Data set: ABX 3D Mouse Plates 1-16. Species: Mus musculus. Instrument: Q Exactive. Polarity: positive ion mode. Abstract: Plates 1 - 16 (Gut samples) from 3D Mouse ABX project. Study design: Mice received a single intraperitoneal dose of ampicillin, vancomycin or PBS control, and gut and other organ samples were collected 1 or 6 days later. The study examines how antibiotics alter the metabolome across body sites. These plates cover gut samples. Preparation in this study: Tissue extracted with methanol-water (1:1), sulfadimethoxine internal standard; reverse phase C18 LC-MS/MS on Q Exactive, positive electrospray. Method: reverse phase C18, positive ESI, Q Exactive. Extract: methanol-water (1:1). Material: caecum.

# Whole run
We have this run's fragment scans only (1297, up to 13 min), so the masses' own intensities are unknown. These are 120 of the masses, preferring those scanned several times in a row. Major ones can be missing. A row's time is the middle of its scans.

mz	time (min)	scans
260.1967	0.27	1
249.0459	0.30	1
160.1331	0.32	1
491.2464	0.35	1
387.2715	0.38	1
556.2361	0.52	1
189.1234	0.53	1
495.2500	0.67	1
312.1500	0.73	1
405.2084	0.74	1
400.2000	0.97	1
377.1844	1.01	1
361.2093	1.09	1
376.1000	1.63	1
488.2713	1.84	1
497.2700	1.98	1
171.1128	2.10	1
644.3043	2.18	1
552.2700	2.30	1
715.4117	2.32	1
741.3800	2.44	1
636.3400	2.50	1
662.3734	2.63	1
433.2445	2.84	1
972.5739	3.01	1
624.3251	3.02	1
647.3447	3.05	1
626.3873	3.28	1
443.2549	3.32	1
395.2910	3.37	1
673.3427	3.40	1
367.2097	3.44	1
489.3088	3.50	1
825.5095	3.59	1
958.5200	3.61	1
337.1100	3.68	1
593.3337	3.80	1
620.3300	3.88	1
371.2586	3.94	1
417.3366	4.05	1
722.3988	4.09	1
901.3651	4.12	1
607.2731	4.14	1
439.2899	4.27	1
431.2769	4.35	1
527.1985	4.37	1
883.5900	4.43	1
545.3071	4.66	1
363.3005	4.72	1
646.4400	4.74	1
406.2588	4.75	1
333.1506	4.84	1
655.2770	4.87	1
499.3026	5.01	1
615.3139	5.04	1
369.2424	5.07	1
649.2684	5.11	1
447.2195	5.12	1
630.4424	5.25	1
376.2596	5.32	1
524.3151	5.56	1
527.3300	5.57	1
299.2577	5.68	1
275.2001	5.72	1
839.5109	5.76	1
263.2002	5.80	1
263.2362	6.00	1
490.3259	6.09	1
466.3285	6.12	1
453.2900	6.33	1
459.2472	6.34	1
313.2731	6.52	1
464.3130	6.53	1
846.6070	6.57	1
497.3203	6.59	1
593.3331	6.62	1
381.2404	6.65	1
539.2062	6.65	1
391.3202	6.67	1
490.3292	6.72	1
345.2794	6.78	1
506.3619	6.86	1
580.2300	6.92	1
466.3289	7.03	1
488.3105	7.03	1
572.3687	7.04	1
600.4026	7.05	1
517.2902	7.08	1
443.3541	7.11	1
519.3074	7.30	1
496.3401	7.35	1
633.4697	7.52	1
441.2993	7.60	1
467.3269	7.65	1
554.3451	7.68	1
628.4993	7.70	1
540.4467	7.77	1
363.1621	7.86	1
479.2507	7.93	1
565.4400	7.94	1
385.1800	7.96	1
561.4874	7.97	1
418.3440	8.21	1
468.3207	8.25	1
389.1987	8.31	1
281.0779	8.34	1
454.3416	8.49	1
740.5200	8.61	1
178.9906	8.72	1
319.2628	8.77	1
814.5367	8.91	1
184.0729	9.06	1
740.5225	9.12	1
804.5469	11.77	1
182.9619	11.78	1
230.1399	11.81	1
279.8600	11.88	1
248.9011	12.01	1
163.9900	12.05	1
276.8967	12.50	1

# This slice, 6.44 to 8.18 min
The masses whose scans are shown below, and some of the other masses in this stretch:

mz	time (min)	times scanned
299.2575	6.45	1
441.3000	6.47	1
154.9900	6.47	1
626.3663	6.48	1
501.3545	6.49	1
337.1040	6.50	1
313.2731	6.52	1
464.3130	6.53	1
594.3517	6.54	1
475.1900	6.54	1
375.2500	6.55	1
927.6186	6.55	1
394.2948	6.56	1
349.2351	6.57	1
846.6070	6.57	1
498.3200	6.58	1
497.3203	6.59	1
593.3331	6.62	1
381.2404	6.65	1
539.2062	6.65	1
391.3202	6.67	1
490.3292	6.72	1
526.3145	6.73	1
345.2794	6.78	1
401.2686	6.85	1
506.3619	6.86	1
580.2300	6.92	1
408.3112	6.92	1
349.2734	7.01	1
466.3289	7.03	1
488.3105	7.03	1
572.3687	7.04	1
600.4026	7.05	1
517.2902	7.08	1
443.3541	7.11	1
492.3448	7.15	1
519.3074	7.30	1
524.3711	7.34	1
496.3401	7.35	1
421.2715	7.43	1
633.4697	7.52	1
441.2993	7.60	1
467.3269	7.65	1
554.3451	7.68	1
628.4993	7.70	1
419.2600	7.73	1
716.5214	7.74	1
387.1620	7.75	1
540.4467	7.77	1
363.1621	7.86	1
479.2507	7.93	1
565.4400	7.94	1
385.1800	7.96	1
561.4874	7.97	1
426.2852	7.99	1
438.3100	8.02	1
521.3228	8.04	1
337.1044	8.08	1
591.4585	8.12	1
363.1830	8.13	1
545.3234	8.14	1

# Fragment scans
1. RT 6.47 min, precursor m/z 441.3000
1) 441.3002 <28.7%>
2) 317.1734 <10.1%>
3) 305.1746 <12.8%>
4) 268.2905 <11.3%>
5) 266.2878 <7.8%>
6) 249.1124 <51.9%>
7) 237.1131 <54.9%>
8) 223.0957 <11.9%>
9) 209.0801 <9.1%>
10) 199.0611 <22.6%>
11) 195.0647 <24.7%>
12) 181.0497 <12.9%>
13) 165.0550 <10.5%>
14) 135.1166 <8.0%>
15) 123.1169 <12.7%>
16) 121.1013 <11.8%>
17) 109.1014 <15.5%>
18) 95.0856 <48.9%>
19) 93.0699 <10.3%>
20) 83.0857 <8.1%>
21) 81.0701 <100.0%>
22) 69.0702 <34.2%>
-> Assigned product ions: 249.1124 C14H17O4+, 237.1131 C13H17O4+, 195.0647 C10H11O4+, 95.0856 C7H11+, 81.0701 C6H9+, 69.0702 C5H9+. Ion C28H41O4+, likely [M+H]+ of C28H40O4; structure open. Estimated probability 0.86.
Possible structures for C28H40O4 [M+H]+ (probability): CC(C)=CCCC(C)=CCC1(CC=C(C)C)C(=O)C(CC=C(C)C)=C(O)C(C(=O)O)=C1C: 5%; CC(=O)C1=C(O)C2(CC=C(C)C)CC(CC=C(C)C)C(C)(C)C(CC=C(C)C)(C1=O)C2=O: 4%; CC(C)=CCC(=O)C1=C(O)C2(C)CC(CC=C(C)C)C(C)(C)C(CC=C(C)C)(C1=O)C2=O: 4%; CC(=O)c1c(O)cc(OCC=C(C)CCC=C(C)C)c(CC=C(C)CCC=C(C)C)c1O: 3%; none of these: 84%

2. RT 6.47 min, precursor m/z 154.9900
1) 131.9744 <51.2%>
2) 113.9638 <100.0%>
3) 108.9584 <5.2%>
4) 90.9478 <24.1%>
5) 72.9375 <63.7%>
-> Likely inorganic or metal-containing ion. Estimated probability 0.80.

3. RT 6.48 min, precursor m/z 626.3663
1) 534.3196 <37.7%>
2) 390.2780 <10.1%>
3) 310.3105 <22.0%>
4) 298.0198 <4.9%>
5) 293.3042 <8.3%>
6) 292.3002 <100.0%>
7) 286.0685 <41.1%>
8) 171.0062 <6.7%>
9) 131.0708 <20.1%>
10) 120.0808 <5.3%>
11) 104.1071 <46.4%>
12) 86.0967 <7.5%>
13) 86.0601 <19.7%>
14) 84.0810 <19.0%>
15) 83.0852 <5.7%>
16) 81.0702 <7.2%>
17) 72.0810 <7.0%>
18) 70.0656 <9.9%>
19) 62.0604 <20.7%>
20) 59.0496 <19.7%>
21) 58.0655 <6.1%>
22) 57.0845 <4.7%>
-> Tentative composition C29H57NO11P+. Another ion of the same compound would help confirm this. Estimated probability 0.58.

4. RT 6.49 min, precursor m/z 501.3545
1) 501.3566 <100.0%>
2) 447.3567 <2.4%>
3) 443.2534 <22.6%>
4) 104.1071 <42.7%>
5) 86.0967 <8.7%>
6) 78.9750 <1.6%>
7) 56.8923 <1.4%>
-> Fragments with one fitting formula: 104.1071 C5H14NO+, 86.0967 C5H12N+. Commonly read as 104.1071 (choline), 86.0967 (leucine or isoleucine immonium), though other structures fit. No confident formula. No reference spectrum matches.

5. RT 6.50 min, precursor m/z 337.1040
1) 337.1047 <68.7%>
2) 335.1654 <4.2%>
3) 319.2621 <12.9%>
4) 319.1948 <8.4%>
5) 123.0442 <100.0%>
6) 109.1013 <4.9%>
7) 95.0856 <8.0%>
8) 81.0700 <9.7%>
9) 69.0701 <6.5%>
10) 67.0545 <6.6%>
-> Tentative composition C18H18NaO5+. This scan alone may not settle the call. Estimated probability 0.72.

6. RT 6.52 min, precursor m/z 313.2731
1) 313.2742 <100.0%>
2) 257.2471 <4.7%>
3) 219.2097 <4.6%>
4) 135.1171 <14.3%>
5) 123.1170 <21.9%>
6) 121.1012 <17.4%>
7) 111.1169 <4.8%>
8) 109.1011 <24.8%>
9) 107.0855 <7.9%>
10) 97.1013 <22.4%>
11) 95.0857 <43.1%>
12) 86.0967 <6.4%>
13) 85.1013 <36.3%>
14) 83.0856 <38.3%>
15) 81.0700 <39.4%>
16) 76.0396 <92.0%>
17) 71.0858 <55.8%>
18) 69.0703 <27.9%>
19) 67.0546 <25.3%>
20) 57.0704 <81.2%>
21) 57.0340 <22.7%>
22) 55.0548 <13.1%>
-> Ion formula C19H37O3+; adduct and structure open. Estimated probability 1.00. Likely class: Glycerolipids.

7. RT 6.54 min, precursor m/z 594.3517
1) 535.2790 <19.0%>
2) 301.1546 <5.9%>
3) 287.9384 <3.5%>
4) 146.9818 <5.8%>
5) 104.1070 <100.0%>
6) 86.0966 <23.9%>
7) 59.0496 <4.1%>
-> Neutral losses: C3H9N to 535.2790. Peaks explained: 535.2790 C27H45NaO7P+, 104.1070 C5H14NO+, 86.0966 C5H12N+. Tentatively the lipid LPC 22:4 (C30H54NO7P, [M+Na]+). Estimated probability 0.61.

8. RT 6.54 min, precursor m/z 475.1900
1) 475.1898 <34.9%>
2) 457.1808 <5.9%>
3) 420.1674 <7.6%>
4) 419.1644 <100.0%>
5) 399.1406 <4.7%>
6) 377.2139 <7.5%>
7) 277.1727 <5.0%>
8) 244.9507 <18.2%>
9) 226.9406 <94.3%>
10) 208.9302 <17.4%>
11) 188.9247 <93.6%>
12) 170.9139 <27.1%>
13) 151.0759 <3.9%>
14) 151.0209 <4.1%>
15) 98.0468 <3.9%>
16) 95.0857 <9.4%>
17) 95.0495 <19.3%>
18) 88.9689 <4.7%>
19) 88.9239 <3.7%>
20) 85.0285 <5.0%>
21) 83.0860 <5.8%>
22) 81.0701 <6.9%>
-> Fragments with one fitting formula: 95.0857 C7H11+, 95.0495 C6H7O+, 83.0860 C6H11+, 81.0701 C6H9+. No confident formula. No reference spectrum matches.

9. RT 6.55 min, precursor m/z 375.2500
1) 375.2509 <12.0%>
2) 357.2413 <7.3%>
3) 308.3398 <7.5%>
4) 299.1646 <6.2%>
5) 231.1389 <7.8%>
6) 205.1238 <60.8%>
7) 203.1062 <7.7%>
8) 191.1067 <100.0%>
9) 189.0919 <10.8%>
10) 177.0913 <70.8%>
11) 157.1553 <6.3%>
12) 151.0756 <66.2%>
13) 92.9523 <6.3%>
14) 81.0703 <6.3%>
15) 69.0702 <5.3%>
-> Ion formula C21H36NaO4+; adduct and structure open. Another ion of the same compound would help confirm this. Estimated probability 0.92.

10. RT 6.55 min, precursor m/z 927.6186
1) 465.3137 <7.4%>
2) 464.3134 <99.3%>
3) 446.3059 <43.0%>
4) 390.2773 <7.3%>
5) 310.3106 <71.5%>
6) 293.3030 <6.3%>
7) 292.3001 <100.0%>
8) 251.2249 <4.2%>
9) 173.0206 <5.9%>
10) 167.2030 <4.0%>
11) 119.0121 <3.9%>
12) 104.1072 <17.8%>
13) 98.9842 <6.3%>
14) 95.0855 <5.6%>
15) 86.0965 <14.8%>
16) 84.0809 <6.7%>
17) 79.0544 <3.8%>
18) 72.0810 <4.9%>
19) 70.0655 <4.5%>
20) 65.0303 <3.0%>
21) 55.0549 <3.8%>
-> Tentative composition C46H93N2O12P2+. Estimated probability 0.54.

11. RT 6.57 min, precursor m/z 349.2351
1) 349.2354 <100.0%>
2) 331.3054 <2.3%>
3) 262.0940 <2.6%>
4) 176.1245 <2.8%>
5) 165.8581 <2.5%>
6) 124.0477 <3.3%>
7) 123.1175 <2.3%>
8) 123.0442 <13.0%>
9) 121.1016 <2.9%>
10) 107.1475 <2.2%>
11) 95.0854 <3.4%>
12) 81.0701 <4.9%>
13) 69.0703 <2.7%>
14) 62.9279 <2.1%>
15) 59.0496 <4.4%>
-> Tentative composition C19H34NaO4+. Another ion of the same compound would help confirm this. Estimated probability 0.81.

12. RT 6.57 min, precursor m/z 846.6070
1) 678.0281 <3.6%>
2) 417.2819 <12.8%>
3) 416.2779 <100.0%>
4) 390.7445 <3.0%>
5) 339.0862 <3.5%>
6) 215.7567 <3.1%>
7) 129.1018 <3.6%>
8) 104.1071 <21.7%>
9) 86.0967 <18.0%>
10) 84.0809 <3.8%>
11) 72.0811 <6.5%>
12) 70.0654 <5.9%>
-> Fragments with one fitting formula: 104.1071 C5H14NO+, 86.0967 C5H12N+, 72.0811 C4H10N+, 70.0654 C4H8N+. Commonly read as 104.1071 (choline), 86.0967 (leucine or isoleucine immonium), though other structures fit. No confident formula. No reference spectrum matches.

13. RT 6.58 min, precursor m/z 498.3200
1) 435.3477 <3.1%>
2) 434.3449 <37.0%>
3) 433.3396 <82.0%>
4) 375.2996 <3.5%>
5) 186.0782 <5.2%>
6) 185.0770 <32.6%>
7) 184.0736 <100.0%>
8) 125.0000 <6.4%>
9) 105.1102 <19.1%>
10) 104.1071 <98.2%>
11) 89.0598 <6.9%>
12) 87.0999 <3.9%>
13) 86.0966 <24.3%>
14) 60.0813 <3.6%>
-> Fragments with one fitting formula: 104.1071 C5H14NO+, 89.0598 C4H9O2+, 86.0966 C5H12N+. Commonly read as 104.1071 (choline), though other structures fit. No confident formula. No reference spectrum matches.

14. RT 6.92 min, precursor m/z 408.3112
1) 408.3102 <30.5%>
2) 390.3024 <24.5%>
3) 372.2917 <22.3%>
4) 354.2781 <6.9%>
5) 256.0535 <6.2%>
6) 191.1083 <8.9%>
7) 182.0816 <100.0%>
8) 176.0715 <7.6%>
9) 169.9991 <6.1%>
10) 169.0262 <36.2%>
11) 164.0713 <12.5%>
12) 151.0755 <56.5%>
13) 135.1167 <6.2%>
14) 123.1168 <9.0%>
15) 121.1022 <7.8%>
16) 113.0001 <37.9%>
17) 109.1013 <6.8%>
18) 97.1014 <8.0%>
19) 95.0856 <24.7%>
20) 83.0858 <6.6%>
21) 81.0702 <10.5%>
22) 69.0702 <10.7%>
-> Neutral losses: H2O to 390.3024, 2 H2O to 372.2917. Fragments: 182.0816 C9H12NO3+, 151.0755 C9H11O2+. Tentative composition C24H42NO4+. Estimated probability 0.86.

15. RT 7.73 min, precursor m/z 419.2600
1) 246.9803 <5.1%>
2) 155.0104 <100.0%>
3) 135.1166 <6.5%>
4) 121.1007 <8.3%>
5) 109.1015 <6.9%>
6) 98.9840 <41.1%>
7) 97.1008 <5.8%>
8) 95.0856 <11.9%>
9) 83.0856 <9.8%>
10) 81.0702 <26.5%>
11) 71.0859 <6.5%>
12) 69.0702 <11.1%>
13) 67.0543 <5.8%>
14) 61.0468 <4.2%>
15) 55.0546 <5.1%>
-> Fragments with one fitting formula: 121.1007 C9H13+, 95.0856 C7H11+, 83.0856 C6H11+, 81.0702 C6H9+, 69.0702 C5H9+. No confident formula. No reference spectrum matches.

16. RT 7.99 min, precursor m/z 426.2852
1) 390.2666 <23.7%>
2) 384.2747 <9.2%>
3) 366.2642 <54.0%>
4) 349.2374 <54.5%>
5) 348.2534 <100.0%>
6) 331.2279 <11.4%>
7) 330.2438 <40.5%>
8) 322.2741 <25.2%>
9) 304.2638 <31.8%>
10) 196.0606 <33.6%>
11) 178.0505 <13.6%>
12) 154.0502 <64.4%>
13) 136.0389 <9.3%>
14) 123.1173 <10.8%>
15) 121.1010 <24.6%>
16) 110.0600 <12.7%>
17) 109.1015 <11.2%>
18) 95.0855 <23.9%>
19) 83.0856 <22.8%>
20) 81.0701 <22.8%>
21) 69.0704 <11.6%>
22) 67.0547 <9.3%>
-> Fragment formulas: 349.2374 C21H33O4+, 348.2534 C21H34NO3+, 154.0502 C7H8NO3+. Ion formula C23H40NO6+; adduct and structure open. Estimated probability 0.93.

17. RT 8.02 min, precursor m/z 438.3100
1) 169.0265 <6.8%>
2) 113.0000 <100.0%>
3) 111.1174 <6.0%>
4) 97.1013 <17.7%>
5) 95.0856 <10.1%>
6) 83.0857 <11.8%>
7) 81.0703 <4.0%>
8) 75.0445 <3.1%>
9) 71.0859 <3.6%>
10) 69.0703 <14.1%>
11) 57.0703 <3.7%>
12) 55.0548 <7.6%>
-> Fragments with one fitting formula: 97.1013 C7H13+, 95.0856 C7H11+, 83.0857 C6H11+, 69.0703 C5H9+, 55.0548 C4H7+. No confident formula. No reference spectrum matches.

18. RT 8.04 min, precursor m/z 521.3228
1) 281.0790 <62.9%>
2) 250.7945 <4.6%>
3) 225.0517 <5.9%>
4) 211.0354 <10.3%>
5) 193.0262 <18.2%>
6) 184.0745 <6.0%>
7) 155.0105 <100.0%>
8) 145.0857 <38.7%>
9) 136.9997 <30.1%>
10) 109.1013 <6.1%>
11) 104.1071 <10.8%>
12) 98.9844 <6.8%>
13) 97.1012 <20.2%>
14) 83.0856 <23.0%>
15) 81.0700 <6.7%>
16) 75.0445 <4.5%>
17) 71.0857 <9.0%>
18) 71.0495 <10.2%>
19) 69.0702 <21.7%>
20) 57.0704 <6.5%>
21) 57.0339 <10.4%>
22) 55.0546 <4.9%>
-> Tentative composition C26H50O8P+. Another ion of the same compound would help confirm this. Estimated probability 0.72.

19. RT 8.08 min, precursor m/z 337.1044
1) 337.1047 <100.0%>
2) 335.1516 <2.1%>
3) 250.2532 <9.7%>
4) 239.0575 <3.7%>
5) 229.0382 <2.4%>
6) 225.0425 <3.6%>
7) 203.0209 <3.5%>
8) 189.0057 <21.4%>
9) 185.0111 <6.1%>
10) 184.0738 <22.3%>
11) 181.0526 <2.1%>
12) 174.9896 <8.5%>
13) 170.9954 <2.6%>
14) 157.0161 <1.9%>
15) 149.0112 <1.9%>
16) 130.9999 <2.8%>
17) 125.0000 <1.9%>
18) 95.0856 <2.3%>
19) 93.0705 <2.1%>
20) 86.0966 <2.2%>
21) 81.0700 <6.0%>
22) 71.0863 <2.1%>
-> Fragments with one fitting formula: 95.0856 C7H11+, 93.0705 C7H9+, 86.0966 C5H12N+, 81.0700 C6H9+. No confident formula. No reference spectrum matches.

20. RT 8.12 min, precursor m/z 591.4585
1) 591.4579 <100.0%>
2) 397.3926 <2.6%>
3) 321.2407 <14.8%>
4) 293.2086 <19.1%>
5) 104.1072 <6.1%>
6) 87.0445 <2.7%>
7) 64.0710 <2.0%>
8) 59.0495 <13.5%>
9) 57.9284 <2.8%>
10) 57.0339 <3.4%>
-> Tentative composition C34H64NaO6+. This scan alone may not settle the call. Estimated probability 0.70.
Possible structures for C34H64O6 [M+Na]+ (probability): 4,7-di(nonanoyloxy)heptyl nonanoate, CCCCCCCCC(=O)OCCCC(CCCOC(=O)CCCCCCCC)OC(=O)CCCCCCCC: 10%; none of these: 90%

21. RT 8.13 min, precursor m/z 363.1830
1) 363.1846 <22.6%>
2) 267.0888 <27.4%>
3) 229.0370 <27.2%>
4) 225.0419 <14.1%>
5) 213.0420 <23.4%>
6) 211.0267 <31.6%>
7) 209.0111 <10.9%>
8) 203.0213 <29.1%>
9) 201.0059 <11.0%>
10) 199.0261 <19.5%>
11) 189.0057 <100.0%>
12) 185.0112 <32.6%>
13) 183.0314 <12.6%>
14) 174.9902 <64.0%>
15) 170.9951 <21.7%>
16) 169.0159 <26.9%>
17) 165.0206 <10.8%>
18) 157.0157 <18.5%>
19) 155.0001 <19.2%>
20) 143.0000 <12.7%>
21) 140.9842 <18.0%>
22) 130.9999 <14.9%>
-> Likely metal adduct ion. Estimated probability 0.92.

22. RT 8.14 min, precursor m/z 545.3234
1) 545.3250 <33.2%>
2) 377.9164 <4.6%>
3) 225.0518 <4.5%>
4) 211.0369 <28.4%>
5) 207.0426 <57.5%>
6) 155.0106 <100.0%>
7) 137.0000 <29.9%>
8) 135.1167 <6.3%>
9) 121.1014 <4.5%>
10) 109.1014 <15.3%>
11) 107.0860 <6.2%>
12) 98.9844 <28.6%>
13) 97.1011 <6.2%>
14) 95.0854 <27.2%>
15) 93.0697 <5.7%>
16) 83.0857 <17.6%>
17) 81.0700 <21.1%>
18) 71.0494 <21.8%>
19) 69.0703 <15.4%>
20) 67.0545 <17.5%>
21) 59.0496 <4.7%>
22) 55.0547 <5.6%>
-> Fragments with one fitting formula: 95.0854 C7H11+, 83.0857 C6H11+, 81.0700 C6H9+, 71.0494 C4H7O+, 67.0545 C5H7+. Tentative formulas, best first: C28H50O8P+, score 0.39. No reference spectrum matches.

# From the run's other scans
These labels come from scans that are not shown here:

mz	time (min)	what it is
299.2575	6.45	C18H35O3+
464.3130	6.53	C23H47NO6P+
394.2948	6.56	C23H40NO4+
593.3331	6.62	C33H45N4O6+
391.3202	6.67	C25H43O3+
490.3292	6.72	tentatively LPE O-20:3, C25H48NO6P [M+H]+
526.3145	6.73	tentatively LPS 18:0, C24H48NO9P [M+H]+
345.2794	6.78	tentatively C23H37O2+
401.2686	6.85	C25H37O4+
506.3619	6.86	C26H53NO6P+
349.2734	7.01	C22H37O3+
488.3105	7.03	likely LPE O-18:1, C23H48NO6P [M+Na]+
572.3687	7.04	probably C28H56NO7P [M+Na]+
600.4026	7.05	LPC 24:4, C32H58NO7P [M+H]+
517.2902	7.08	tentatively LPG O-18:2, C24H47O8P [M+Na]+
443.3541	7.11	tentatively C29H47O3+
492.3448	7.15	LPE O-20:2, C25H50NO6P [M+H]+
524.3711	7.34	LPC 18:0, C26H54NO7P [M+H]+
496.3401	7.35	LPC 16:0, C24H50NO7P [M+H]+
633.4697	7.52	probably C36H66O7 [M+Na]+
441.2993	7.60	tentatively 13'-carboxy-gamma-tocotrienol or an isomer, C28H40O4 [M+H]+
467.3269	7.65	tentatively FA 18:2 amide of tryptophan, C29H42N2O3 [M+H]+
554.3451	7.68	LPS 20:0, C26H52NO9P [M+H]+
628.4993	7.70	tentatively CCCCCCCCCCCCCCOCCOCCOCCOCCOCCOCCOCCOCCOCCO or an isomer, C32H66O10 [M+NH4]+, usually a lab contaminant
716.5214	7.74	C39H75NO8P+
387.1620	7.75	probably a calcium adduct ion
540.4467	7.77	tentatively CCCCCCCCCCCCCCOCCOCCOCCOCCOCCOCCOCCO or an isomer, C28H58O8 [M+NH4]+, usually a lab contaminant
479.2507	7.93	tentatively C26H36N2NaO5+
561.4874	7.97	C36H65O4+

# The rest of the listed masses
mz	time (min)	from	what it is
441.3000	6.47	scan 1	probably C28H40O4 [M+H]+
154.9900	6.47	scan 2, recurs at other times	probably an inorganic or metal-containing ion (perhaps background, or a peak's tail)
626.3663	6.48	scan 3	tentatively C29H57NO11P+
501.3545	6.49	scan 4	unlabelled
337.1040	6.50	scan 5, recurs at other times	tentatively C18H18NaO5+ (perhaps background, or a peak's tail)
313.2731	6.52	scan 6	C19H37O3+
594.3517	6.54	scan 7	tentatively LPC 22:4, C30H54NO7P [M+Na]+
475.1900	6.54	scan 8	unlabelled
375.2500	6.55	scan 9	probably C21H36NaO4+
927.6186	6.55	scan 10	tentatively C46H93N2O12P2+
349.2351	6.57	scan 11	tentatively C19H34NaO4+
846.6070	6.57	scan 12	unlabelled
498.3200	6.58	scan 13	unlabelled
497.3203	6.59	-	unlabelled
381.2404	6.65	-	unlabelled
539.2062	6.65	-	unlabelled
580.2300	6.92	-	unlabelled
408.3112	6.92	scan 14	tentatively C24H42NO4+
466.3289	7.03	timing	probably [M+H]+ of the molecule that gives 488.3105 (likely LPE O-18:1)
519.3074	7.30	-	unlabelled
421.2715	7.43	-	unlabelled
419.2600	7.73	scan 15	unlabelled
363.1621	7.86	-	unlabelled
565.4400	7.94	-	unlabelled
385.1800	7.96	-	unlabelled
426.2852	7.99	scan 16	C23H40NO6+
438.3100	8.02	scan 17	unlabelled
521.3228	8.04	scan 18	tentatively C26H50O8P+
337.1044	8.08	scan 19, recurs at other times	unlabelled (perhaps background, or a peak's tail)
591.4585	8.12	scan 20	tentatively C34H64NaO6+
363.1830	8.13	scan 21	probably a metal adduct ion
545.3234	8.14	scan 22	unlabelled

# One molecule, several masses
- At 7.03 min, 2 masses probably come from one molecule, likely LPE O-18:1 (C23H48NO6P): 488.3105 [M+Na]+ and 466.3289 [M+H]+.